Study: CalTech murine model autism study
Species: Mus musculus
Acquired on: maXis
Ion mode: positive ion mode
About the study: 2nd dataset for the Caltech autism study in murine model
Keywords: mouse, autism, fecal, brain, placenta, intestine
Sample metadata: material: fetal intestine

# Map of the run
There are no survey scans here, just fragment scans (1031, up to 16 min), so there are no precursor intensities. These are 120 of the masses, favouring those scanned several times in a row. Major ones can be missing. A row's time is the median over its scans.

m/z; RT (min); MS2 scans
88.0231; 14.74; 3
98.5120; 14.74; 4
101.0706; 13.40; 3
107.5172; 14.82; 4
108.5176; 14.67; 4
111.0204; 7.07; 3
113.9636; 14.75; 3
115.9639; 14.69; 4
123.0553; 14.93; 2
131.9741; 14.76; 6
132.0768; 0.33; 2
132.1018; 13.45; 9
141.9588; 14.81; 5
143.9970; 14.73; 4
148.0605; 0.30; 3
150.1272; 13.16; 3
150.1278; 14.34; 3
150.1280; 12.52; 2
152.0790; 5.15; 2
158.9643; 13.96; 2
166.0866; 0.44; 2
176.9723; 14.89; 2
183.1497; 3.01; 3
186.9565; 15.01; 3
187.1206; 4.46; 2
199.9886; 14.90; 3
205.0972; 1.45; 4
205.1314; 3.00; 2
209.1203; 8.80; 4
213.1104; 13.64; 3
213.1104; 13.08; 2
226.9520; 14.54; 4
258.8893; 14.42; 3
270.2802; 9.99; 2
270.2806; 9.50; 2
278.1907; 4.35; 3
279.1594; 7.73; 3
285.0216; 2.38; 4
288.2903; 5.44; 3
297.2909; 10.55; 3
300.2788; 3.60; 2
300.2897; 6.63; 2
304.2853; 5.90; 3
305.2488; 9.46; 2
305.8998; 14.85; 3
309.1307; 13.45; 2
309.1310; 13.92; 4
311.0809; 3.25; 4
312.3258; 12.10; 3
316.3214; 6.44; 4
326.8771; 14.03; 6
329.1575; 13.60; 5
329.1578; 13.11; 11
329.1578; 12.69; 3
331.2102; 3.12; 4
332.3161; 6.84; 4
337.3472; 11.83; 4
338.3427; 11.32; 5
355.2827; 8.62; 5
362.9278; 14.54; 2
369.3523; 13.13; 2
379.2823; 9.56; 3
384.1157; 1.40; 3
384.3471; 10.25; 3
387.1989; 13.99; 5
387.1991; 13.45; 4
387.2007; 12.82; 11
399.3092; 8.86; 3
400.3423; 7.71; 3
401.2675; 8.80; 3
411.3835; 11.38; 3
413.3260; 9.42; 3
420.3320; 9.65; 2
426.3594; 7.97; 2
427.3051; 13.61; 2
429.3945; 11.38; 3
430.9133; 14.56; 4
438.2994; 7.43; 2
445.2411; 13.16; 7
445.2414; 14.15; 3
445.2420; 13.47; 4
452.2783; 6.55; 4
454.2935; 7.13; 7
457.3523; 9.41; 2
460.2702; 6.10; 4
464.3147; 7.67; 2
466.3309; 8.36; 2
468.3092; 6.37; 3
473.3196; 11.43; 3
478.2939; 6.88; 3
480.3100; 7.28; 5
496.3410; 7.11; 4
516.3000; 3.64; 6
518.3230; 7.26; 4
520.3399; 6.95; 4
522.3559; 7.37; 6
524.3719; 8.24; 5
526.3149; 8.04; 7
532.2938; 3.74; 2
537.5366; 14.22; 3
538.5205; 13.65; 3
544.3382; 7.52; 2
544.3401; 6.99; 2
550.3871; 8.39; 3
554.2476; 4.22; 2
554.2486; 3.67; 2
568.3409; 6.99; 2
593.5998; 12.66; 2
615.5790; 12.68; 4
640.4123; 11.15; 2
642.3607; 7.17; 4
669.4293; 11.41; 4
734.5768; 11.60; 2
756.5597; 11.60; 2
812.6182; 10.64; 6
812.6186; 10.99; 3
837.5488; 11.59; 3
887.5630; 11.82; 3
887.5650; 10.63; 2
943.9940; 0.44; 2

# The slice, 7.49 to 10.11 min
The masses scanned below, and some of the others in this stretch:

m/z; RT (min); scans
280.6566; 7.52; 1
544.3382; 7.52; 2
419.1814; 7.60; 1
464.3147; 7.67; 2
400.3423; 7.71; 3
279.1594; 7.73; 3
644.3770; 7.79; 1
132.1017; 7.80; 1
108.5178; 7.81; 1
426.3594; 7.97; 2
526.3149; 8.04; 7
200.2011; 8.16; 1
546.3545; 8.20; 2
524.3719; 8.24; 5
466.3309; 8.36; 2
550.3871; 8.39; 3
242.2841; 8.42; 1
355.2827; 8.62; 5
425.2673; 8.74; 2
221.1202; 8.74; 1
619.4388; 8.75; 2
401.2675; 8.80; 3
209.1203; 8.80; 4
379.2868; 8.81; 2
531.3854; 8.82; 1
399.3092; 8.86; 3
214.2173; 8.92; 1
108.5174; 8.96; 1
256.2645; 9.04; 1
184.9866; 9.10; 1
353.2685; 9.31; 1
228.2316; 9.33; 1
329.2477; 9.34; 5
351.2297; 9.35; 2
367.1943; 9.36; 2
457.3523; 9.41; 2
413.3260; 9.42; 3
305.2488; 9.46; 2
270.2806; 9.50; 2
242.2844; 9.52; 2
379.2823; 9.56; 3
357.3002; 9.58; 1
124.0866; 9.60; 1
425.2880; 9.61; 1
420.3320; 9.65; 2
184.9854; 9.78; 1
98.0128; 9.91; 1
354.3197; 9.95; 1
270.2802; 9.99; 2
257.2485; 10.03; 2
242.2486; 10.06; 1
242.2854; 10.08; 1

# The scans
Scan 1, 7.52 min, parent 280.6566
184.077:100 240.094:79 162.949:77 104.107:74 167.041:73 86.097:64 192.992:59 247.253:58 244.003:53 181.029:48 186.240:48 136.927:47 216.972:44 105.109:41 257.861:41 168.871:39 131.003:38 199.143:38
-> Reads as inorganic or metal-containing ion. A better scan would help confirm this. Estimated probability 0.57.

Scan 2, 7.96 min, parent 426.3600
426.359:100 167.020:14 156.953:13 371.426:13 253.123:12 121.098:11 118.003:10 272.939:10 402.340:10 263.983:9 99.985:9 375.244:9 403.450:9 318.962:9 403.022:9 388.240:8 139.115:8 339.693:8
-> Ion formula probably C25H48NO4+. A better scan would help confirm this.

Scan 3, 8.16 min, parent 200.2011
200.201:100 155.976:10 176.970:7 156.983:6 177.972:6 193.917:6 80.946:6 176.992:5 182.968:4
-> Ion formula probably C12H26NO+.

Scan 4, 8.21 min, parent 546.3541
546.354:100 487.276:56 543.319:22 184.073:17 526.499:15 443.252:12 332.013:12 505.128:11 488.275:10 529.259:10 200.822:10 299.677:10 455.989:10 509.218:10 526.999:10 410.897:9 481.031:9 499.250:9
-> The ion is C26H54NNaO7P+. A better scan would help confirm this.

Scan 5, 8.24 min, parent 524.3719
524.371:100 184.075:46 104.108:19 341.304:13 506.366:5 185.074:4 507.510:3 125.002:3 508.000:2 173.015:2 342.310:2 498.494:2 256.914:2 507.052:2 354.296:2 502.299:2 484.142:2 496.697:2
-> [M+H]+ of C26H54NO7P. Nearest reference: LPC 18:0; the fit is partial. Branching and the place of the chain on the backbone are not determined.

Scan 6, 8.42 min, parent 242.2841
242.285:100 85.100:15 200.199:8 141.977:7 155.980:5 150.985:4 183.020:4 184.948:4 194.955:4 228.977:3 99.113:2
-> The ion is C16H36N+.

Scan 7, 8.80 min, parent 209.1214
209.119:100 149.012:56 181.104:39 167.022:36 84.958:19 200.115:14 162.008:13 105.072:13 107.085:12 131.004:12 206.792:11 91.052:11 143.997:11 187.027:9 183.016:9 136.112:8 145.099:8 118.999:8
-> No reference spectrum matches. No confident formula.

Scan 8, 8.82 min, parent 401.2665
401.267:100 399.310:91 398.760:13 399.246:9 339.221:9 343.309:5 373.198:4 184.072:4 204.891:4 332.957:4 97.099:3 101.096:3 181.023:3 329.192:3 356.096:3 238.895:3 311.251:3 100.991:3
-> The ion is C23H38NaO4+. Another ion of the same compound would help confirm this.

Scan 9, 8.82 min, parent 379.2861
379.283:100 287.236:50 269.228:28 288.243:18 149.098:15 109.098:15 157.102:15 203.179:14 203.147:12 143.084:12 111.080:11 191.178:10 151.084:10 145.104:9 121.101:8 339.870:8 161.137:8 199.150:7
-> Ion formula probably C23H39O4+. A better scan would help confirm this.

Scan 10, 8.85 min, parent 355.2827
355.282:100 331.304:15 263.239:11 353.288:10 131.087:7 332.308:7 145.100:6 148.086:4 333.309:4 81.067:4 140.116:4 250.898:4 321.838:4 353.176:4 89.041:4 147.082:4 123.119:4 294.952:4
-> The ion is C21H39O4+. A better scan would help confirm this.

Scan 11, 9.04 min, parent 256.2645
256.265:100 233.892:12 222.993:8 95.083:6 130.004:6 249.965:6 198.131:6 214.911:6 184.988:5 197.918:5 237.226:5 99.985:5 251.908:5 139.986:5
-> Ion formula probably C16H34NO+. A better scan would help confirm this.

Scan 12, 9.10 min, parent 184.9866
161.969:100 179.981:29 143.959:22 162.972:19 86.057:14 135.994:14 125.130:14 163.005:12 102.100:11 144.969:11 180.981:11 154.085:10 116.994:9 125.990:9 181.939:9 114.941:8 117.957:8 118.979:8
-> Reads as inorganic or metal-containing ion. A better scan would help confirm this. Estimated probability 0.76.

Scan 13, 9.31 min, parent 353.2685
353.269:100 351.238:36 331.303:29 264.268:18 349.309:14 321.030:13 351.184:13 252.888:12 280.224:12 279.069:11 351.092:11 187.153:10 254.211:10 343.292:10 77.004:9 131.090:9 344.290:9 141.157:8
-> The ion is C19H38NaO4+. Another ion of the same compound would help confirm this. Some main peaks are unassigned, so the spectrum may be mixed.

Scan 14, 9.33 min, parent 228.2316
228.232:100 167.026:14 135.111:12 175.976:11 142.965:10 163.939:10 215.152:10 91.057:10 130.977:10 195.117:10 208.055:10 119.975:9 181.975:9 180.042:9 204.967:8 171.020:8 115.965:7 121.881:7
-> Ion formula probably C14H30NO+. A better scan would help confirm this.

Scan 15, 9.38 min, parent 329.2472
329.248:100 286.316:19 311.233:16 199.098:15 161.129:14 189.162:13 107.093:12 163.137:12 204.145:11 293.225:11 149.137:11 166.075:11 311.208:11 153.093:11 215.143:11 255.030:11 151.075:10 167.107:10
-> Ion formula probably C22H33O2+.

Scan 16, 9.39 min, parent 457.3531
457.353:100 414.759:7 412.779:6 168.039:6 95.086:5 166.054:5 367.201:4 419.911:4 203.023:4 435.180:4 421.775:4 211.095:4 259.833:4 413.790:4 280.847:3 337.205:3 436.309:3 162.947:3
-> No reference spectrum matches. No confident formula.

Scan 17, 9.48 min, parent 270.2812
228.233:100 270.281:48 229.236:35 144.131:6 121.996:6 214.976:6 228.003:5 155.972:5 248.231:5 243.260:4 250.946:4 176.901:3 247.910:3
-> Ion C17H36NO+, likely [M+H]+ of C17H35NO; structure open. A better scan would help confirm this. Estimated probability 0.78.

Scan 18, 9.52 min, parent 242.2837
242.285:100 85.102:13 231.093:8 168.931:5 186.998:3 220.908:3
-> The ion is C16H36N+.

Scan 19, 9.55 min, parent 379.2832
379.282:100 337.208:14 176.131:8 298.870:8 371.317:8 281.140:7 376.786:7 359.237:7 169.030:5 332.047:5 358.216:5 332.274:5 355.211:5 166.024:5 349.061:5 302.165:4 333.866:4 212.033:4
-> The ion is C23H39O4+. A better scan would help confirm this.

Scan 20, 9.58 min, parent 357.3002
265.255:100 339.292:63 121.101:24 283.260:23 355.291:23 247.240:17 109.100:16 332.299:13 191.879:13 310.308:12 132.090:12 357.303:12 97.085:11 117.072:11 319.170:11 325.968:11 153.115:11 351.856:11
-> Peaks explained: 247.240 C18H31+, 121.101 C9H13+. The ion is C21H41O4+. Some main peaks are unassigned, so the spectrum may be mixed.

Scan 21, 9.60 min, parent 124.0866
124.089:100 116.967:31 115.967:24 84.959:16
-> Ion C6H10N3+, likely [M+H]+ of C6H9N3; structure open.

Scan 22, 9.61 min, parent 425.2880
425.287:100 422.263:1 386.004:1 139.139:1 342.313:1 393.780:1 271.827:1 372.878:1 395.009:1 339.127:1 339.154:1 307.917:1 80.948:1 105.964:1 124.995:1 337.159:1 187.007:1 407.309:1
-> Ion formula probably C22H42NaO6+. Another ion of the same compound would help confirm this.

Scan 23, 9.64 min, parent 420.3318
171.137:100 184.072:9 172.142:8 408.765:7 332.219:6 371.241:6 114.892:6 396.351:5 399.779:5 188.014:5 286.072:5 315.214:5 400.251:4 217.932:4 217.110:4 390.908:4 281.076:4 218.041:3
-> Ion formula probably C22H46NO6+. Estimated probability 0.65.

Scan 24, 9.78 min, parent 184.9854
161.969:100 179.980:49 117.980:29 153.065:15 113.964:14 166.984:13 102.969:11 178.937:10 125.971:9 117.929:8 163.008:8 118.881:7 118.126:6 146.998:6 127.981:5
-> Reads as inorganic or metal-containing ion. A better scan would help confirm this. Estimated probability 0.78.

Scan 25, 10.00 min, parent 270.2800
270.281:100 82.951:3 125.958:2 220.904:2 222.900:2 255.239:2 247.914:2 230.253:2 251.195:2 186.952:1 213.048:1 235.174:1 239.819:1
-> Ion formula probably C17H36NO+. A better scan would help confirm this.

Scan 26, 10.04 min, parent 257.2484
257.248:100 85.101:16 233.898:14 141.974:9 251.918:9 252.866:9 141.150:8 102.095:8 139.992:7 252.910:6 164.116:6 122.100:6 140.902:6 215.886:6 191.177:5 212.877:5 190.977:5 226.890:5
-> Ion formula probably C16H33O2+.

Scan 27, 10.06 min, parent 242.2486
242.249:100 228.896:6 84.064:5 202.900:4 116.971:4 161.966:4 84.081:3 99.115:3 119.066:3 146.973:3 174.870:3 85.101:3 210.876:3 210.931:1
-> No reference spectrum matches. No confident formula.

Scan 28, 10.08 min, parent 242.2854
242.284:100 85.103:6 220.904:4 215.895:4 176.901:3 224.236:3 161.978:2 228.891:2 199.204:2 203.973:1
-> Ion formula probably C16H36N+.

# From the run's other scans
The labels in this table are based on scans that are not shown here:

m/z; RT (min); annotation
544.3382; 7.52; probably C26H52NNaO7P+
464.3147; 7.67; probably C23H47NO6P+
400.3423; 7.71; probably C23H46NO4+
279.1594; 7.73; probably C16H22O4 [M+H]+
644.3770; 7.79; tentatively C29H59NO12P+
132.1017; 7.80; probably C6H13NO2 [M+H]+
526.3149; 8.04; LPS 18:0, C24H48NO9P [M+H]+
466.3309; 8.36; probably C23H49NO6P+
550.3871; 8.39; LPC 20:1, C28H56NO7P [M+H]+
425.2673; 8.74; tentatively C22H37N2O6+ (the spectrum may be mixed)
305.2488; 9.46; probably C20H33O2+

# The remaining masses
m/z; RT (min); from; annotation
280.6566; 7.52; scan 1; probably an inorganic or metal-containing ion
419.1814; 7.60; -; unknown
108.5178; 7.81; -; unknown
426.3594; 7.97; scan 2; tentatively C25H48NO4+
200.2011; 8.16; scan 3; tentatively C12H26NO+
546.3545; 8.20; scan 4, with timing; probably [M+Na]+ of the molecule that gives 524.3719 (tentatively LPC 18:0 or an isomer)
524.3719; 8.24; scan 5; tentatively LPC 18:0 or an isomer, C26H54NO7P [M+H]+
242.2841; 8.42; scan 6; probably C16H36N+
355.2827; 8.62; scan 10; probably C21H39O4+
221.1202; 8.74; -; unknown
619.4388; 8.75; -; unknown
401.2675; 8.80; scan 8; probably C23H38NaO4+
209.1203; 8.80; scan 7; unknown
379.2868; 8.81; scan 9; tentatively C23H39O4+
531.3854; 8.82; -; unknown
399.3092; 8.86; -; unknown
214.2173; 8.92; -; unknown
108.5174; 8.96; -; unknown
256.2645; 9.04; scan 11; tentatively C16H34NO+
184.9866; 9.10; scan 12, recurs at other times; probably an inorganic or metal-containing ion (perhaps background, or a peak's tail)
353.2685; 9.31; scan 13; probably C19H38NaO4+ (the spectrum may be mixed)
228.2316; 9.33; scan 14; tentatively C14H30NO+
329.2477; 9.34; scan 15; tentatively C22H33O2+
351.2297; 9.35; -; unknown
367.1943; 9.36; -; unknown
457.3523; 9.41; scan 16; unknown
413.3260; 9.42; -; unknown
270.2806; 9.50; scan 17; probably C17H35NO [M+H]+
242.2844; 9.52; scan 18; probably C16H36N+
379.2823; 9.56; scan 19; probably C23H39O4+
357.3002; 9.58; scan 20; probably C21H41O4+ (the spectrum may be mixed)
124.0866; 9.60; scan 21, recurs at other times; probably C6H9N3 [M+H]+ (perhaps background, or a peak's tail)
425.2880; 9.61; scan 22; tentatively C22H42NaO6+
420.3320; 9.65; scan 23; tentatively C22H46NO6+
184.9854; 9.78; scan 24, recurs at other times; probably an inorganic or metal-containing ion (perhaps background, or a peak's tail)
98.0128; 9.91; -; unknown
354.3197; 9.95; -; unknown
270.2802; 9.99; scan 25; tentatively C17H36NO+
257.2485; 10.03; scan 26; tentatively C16H33O2+
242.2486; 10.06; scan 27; unknown
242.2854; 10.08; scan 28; tentatively C16H36N+

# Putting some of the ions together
- At 8.24 min, 2 masses probably come from one molecule, tentatively LPC 18:0 or an isomer (C26H54NO7P): 524.3719 [M+H]+ and 546.3545 [M+Na]+.